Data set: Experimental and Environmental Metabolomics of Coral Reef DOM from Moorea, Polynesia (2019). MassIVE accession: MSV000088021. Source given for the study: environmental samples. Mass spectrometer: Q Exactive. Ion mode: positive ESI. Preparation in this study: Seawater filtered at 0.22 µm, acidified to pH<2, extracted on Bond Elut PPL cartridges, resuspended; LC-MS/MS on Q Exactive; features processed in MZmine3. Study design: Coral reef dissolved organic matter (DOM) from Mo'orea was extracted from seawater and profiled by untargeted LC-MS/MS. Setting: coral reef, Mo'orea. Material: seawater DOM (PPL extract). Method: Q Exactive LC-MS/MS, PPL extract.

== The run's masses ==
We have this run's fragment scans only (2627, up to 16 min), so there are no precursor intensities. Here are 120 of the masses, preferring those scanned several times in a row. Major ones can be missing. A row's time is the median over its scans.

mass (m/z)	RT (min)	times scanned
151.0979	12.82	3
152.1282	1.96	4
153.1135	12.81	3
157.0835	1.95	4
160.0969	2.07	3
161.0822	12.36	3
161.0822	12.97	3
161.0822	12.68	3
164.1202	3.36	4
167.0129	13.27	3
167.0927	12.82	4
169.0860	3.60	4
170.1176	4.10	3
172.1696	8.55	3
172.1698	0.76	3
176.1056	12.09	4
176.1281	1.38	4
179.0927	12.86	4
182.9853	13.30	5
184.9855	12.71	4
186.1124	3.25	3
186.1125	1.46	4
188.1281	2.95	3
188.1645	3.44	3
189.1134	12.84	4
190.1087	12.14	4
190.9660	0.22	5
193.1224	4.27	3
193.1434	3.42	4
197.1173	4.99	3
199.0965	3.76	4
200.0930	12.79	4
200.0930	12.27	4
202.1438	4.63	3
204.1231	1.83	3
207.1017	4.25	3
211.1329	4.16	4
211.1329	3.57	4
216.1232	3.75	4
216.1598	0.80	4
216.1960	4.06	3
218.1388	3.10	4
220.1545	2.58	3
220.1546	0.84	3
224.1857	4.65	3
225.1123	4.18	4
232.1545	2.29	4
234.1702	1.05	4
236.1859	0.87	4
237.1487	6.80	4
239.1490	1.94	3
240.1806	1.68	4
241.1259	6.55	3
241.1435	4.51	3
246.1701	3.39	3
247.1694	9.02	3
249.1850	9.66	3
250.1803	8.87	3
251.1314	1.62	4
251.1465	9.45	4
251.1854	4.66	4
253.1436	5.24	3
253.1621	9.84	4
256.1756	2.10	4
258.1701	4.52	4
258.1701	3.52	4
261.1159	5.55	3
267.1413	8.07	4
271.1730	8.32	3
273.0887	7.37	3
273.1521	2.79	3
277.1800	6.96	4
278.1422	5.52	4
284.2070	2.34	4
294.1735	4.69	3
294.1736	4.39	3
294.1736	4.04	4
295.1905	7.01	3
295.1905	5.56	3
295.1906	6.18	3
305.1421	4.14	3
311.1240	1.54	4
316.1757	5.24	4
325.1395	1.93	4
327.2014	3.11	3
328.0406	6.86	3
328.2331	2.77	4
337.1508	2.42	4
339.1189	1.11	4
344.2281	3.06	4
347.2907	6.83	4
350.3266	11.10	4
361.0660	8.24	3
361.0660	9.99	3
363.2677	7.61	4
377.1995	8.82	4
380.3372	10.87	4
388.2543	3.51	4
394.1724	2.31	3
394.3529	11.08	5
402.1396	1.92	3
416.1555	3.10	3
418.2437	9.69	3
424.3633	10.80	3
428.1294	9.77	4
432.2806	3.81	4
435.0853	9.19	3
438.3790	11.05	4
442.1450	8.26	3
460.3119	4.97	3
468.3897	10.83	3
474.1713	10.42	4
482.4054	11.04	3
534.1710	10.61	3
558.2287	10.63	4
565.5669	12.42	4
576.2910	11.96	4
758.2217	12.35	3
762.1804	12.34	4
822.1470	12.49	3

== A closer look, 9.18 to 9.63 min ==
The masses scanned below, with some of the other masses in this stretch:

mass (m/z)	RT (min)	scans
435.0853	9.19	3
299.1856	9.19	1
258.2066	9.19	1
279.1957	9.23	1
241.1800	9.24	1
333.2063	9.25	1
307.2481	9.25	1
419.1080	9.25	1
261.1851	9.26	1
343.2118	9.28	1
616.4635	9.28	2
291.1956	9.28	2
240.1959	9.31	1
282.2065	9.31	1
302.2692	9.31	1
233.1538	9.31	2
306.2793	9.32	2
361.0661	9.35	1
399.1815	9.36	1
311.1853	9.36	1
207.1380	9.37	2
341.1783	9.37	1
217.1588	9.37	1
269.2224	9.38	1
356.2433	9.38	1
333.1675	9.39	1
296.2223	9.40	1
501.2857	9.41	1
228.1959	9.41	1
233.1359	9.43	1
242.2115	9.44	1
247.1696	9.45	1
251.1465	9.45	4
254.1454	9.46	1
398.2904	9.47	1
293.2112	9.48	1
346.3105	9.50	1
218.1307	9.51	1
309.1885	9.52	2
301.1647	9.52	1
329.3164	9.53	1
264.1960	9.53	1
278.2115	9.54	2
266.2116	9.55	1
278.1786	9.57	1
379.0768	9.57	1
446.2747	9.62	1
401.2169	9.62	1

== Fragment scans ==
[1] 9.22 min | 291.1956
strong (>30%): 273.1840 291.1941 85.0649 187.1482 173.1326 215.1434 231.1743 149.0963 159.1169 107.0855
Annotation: Peaks explained: 231.1743 C16H23O+, 215.1434 C15H19O+, 187.1482 C14H19+, 173.1326 C13H17+, 149.0963 C10H13O+, 85.0649 C5H9O+. The ion is C18H27O3+. Estimated probability 1.00.

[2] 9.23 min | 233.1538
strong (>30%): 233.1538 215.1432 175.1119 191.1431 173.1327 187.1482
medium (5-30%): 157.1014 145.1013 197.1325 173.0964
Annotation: The ion is C15H21O2+. Estimated probability 1.00.

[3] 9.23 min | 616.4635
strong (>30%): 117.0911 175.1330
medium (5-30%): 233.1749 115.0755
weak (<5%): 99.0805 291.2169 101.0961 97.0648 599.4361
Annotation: Peaks explained: 233.1749 C12H25O4+, 175.1330 C9H19O3+, 117.0911 C6H13O2+. [M+NH4]+ of C30H62O11: PPG (10), CC(O)COC(C)COC(C)COC(C)COC(C)COC(C)COC(C)COC(C)COC(C)COC(C)CO, or an isomer much like it. Estimated probability 0.95.
Possible structures for C30H62O11 [M+NH4]+ (probability): PPG (10), CC(O)COC(C)COC(C)COC(C)COC(C)COC(C)COC(C)COC(C)COC(C)COC(C)CO 0.48; CC(O)COC(C)COC(C)COC(C)COC(C)COCC(C)OCC(C)OCC(C)OCC(C)OCC(C)O 0.10; none of these 0.42

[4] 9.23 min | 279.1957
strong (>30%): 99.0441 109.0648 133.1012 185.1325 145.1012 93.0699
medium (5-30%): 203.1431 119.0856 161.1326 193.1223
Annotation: Fragments: 185.1325 C14H17+, 133.1012 C10H13+, 109.0648 C7H9O+, 99.0441 C5H7O2+. Ion C17H27O3+, likely [M+H]+ of C17H26O3; structure open. Estimated probability 0.85.

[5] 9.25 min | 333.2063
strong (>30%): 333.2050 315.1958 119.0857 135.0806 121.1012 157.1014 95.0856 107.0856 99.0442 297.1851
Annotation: Assigned ions: 315.1958 C20H27O3+, 157.1014 C12H13+, 135.0806 C9H11O+, 119.0857 C9H11+. The ion is C20H29O4+. Estimated probability 1.00.

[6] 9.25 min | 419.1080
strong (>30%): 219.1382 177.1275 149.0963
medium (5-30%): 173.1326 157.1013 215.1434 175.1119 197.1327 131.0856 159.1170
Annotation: Tentative formulas, best first: C19H19N2O9+ 0.25; C19H24BrN4O2+ 0.10. Small ions: 173.1326 C13H17+, 159.1170 C12H15+, 157.1013 C12H13+, 149.0963 C10H13O+, 131.0856 C10H11+.

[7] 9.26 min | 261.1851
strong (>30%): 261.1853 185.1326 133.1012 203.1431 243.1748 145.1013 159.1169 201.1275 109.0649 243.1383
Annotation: Comes out with scan 4, and the two masses fit one molecule, C17H26O3, as [M+H]+ there and [M+H-H2O]+ here. So this ion is probably C17H25O2+.

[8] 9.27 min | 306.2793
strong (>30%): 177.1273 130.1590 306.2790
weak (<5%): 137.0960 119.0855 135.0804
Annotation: Assigned product ions: 177.1273 C12H17O+, 130.1590 C8H20N+. Ion C20H36NO+, likely [M+H]+ of C20H35NO; structure open. Estimated probability 0.78.
Possible structures for C20H35NO [M+H]+ (probability): 2-tert-butyl-6-[(dibutylamino)methyl]-4-methylphenol, CCCCN(CCCC)Cc1cc(C)cc(C(C)(C)C)c1O 0.34; 2-tert-butyl-4-[(dibutylamino)methyl]-6-methylphenol, CCCCN(CCCC)Cc1cc(C)c(O)c(C(C)(C)C)c1 0.04; none of these 0.62

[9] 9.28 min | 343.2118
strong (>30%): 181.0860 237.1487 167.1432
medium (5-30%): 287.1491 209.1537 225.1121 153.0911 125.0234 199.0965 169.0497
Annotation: Peaks explained: 287.1491 C14H23O6+, 237.1487 C14H21O3+, 225.1121 C12H17O4+, 209.1537 C13H21O2+, 181.0860 C10H13O3+, 167.1432 C11H19O+. Ion C18H31O6+, likely [M+H]+ of C18H30O6; structure open. Estimated probability 0.90.

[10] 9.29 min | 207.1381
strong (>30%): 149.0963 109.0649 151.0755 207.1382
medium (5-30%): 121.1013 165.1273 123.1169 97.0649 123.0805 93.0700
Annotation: Peaks explained: 165.1273 C11H17O+, 151.0755 C9H11O2+, 149.0963 C10H13O+, 123.1169 C9H15+, 109.0649 C7H9O+, 97.0649 C6H9O+. The ion is C13H19O2+. Estimated probability 1.00.

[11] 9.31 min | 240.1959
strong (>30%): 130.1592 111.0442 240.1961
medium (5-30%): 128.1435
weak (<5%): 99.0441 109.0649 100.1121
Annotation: Assigned product ions: 130.1592 C8H20N+, 128.1435 C8H18N+, 111.0442 C6H7O2+. The ion is C14H26NO2+. Estimated probability 1.00.

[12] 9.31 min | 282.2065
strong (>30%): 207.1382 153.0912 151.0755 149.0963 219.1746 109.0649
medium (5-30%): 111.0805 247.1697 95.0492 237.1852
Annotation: Assigned product ions: 207.1382 C13H19O2+, 153.0912 C9H13O2+, 151.0755 C9H11O2+, 149.0963 C10H13O+. Tentative composition C16H28NO3+. Estimated probability 0.89.

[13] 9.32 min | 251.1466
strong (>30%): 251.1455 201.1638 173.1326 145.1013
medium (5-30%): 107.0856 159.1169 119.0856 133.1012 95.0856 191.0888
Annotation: Fragment formulas: 201.1638 C15H21+, 173.1326 C13H17+. Tentative composition C15H23OS+. Estimated probability 0.81.

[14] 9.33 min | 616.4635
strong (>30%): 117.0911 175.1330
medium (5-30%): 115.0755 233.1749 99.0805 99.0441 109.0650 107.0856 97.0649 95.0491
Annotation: Assigned ions: 175.1330 C9H19O3+, 117.0911 C6H13O2+, 115.0755 C6H11O2+. Tentatively PPG (10), CC(O)COC(C)COC(C)COC(C)COC(C)COC(C)COC(C)COC(C)COC(C)COC(C)CO (C30H62O11, [M+NH4]+). Estimated probability 0.66.
Possible structures for C30H62O11 [M+NH4]+ (probability): PPG (10), CC(O)COC(C)COC(C)COC(C)COC(C)COC(C)COC(C)COC(C)COC(C)COC(C)CO 0.66; CC(O)COC(C)COC(C)COC(C)COC(C)COCC(C)OCC(C)OCC(C)OCC(C)OCC(C)O 0.07; none of these 0.27

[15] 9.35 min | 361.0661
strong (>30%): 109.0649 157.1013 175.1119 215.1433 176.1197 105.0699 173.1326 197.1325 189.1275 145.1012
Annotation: Tentative formulas, best first: C16H18BrN4O+ 0.30. Small ions: 157.1013 C12H13+, 145.1012 C11H13+, 109.0649 C7H9O+, 105.0699 C8H9+.

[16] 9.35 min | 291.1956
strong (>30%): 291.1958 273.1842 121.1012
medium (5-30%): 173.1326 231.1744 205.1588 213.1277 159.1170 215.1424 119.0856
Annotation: Assigned product ions: 273.1842 C18H25O2+, 173.1326 C13H17+. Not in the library, but it fragments like Eremofortin B (C=C(C)C1CC2(C)C(=CC1=O)C1OC1C(O)C2C) offset by +42.0470 = +C3H6. Formula C18H26O3, [M+H]+. The scaffold is a hypothesis.

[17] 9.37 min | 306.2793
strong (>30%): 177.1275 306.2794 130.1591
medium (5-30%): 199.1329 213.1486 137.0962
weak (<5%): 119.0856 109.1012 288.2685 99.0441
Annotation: Assigned ions: 177.1275 C12H17O+, 130.1591 C8H20N+. Ion C20H36NO+, likely [M+H]+ of C20H35NO; structure open. Estimated probability 0.83.
Possible structures for C20H35NO [M+H]+ (probability): 2-tert-butyl-6-[(dibutylamino)methyl]-4-methylphenol, CCCCN(CCCC)Cc1cc(C)cc(C(C)(C)C)c1O 0.10; none of these 0.90

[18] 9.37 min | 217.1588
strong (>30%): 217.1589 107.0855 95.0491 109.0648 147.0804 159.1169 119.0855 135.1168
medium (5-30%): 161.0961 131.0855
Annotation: Fragment formulas: 109.0648 C7H9O+, 107.0855 C8H11+, 95.0491 C6H7O+. The ion is C15H21O+. Estimated probability 1.00.

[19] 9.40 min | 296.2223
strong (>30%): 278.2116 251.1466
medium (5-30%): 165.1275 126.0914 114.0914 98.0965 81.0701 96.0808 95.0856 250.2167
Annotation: Fragments: 278.2116 C17H28NO2+, 165.1275 C11H17O+, 126.0914 C7H12NO+, 114.0914 C6H12NO+. The ion is C17H30NO3+. Estimated probability 1.00.

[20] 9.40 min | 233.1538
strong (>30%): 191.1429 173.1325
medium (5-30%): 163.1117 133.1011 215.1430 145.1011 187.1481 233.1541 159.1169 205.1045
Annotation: Assigned product ions: 191.1429 C13H19O+, 173.1325 C13H17+, 163.1117 C11H15O+, 133.1011 C10H13+. The ion is C15H21O2+. Estimated probability 1.00.

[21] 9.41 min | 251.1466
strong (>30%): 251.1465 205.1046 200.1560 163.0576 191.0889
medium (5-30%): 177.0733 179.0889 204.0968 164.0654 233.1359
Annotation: Fragments: 205.1046 C13H17S+, 191.0889 C12H15S+, 177.0733 C11H13S+, 163.0576 C10H11S+. Tentative composition C15H23OS+. Estimated probability 0.87.

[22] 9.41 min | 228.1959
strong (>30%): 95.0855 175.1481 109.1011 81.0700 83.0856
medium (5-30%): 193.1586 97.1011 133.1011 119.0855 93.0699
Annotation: The ion is C13H26NO2+. Estimated probability 1.00.

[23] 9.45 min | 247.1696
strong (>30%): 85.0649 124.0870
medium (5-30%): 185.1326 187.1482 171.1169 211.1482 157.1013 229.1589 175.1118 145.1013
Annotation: Assigned ions: 185.1326 C14H17+, 85.0649 C5H9O+. The ion is C16H23O2+. Estimated probability 1.00.

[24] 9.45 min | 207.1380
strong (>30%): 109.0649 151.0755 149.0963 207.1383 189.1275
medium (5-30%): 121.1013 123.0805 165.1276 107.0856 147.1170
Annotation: Assigned ions: 151.0755 C9H11O2+, 149.0963 C10H13O+, 109.0649 C7H9O+. The ion is C13H19O2+. Estimated probability 1.00.

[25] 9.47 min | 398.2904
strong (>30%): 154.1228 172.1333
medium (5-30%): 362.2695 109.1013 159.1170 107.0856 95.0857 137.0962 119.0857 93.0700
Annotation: Peaks explained: 362.2695 C22H36NO3+, 172.1333 C9H18NO2+, 154.1228 C9H16NO+, 109.1013 C8H13+. Ion C22H40NO5+, likely [M+H]+ of C22H39NO5; structure open. Estimated probability 0.94.
Possible structures for C22H39NO5 [M+H]+ (probability): O=C(O)CCCCCCCCCCCC(=O)NCC1(CC(=O)O)CCCCC1 (in silico) 0.10; none of these 0.90

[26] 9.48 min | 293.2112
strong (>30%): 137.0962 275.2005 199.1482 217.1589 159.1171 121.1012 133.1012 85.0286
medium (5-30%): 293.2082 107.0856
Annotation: Fragment formulas: 275.2005 C18H27O2+, 217.1589 C15H21O+, 199.1482 C15H19+, 137.0962 C9H13O+. The ion is C18H29O3+. Estimated probability 0.99.

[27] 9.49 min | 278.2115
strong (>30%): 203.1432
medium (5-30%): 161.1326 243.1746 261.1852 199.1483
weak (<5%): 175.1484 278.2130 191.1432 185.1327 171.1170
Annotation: Assigned ions: 261.1852 C17H25O2+, 243.1746 C17H23O+, 203.1432 C14H19O+, 161.1326 C12H17+. The ion is C17H28NO2+. Estimated probability 0.96.

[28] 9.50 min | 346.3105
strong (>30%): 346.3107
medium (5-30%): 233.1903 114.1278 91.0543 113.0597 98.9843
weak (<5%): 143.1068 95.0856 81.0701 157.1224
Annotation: Peaks explained: 233.1903 C16H25O+, 114.1278 C7H16N+, 91.0543 C7H7+. Tentative composition C23H40NO+. Estimated probability 0.72.

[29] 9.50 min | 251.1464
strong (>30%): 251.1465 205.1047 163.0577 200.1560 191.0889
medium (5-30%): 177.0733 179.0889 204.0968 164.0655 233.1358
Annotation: Peaks explained: 205.1047 C13H17S+, 191.0889 C12H15S+, 163.0577 C10H11S+. Tentative composition C15H23OS+. Estimated probability 0.87.

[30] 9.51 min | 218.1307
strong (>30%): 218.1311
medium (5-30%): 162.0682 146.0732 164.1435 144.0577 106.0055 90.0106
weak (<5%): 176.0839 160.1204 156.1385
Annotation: Assigned ions: 164.1435 C11H18N+, 162.0682 C7H13ClNO+, 146.0732 C7H13ClN+. Ion C11H21ClNO+, likely [M+H]+ of C11H20ClNO; structure open. Estimated probability 0.97.
Possible structures for C11H20ClNO [M+H]+ (probability): CCCCN(C=C(Cl)C=O)CCCC (in silico) 0.17; none of these 0.83

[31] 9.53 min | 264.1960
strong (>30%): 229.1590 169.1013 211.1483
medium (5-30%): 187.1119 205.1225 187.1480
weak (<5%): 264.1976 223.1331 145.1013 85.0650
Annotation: Fragment formulas: 229.1590 C16H21O+, 211.1483 C16H19+, 205.1225 C13H17O2+, 187.1480 C14H19+, 187.1119 C13H15O+, 169.1013 C13H13+. The ion is C16H26NO2+. Estimated probability 0.99.

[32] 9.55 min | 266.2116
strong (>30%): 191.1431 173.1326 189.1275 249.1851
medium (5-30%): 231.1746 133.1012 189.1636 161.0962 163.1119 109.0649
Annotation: Assigned product ions: 191.1431 C13H19O+, 189.1275 C13H17O+, 173.1326 C13H17+. The ion is C16H28NO2+. Estimated probability 1.00.

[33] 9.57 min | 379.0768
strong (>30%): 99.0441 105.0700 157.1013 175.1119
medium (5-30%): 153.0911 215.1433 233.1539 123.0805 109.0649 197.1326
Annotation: Tentative formulas, best first: C16H20BrN4O2+ 0.46; C16H15N2O9+ 0.19; C19H20ClO4S+ 0.12. Small ions: 157.1013 C12H13+, 153.0911 C9H13O2+, 109.0649 C7H9O+, 105.0700 C8H9+, 99.0441 C5H7O2+.

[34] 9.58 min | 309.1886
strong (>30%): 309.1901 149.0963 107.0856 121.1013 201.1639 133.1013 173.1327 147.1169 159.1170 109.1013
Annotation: Tentative formulas, best first: C18H29O2S+ 0.43. Small ions: 173.1327 C13H17+, 149.0963 C10H13O+, 147.1169 C11H15+, 133.1013 C10H13+, 107.0856 C8H11+.

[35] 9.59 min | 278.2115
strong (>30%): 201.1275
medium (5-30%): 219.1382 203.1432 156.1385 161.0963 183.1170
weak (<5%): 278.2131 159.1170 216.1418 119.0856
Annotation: Fragment formulas: 219.1382 C14H19O2+, 203.1432 C14H19O+, 201.1275 C14H17O+, 183.1170 C14H15+, 161.0963 C11H13O+, 156.1385 C9H18NO+. The ion is C17H28NO2+. Estimated probability 0.99.

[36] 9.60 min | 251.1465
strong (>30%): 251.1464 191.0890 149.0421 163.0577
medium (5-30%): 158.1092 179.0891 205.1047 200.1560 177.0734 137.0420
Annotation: Assigned product ions: 191.0890 C12H15S+, 149.0421 C9H9S+. The ion is C15H23OS+. Estimated probability 0.91.

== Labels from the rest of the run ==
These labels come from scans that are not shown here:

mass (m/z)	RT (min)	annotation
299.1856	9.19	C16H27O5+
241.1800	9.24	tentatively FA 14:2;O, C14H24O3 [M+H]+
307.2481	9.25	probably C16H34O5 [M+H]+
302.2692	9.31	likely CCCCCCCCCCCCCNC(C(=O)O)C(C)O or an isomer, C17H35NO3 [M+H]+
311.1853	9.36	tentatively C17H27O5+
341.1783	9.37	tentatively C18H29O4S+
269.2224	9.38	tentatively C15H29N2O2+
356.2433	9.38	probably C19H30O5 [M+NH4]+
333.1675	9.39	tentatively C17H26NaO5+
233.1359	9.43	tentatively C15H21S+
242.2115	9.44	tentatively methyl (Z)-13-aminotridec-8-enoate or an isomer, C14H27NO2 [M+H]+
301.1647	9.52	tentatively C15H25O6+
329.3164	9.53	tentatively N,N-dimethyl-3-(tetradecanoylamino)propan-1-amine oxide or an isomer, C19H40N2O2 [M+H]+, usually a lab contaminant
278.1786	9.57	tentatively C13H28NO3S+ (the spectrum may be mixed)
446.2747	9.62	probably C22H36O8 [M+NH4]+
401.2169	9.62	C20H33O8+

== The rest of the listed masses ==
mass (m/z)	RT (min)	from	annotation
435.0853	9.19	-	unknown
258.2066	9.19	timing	probably [M+NH4]+ of the molecule that gives 241.1800 (tentatively FA 14:2;O)
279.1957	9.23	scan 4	probably C17H26O3 [M+H]+
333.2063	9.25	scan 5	C20H29O4+
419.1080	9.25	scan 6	unknown
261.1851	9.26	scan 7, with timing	probably [M+H-H2O]+ of the molecule that gives 279.1957 (C17H26O3)
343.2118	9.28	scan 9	probably C18H30O6 [M+H]+
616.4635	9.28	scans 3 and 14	PPG (10) or an isomer, C30H62O11 [M+NH4]+, usually a lab contaminant
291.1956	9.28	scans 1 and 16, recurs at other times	probably C18H26O3 [M+H]+ (perhaps background, or a peak's tail)
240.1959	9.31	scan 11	C14H26NO2+
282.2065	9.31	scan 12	tentatively C16H28NO3+
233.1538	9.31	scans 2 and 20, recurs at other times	C15H21O2+ (perhaps background, or a peak's tail)
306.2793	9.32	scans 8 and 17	probably C20H35NO [M+H]+
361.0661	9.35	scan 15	unknown
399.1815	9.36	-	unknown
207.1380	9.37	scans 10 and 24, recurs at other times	C13H19O2+ (perhaps background, or a peak's tail)
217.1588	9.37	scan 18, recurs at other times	C15H21O+ (perhaps background, or a peak's tail)
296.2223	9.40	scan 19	C17H30NO3+
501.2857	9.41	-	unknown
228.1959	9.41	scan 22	C13H26NO2+
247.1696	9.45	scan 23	C16H23O2+
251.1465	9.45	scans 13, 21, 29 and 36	tentatively C15H23OS+
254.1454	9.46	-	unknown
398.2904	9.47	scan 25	probably C22H39NO5 [M+H]+
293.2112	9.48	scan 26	C18H29O3+
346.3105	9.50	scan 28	tentatively C23H40NO+
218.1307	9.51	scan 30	probably C11H20ClNO [M+H]+
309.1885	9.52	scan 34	unknown
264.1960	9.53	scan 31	C16H26NO2+
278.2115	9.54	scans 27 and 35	C17H28NO2+
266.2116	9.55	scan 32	C16H28NO2+
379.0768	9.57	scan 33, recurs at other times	unknown (perhaps background, or a peak's tail)

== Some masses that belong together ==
- At 9.23 min, 2 masses probably come from one molecule, C17H26O3: 279.1957 [M+H]+ and 261.1851 [M+H-H2O]+.
- At 9.24 min, 2 masses probably come from one molecule, tentatively FA 14:2;O (C14H24O3): 241.1800 [M+H]+ and 258.2066 [M+NH4]+.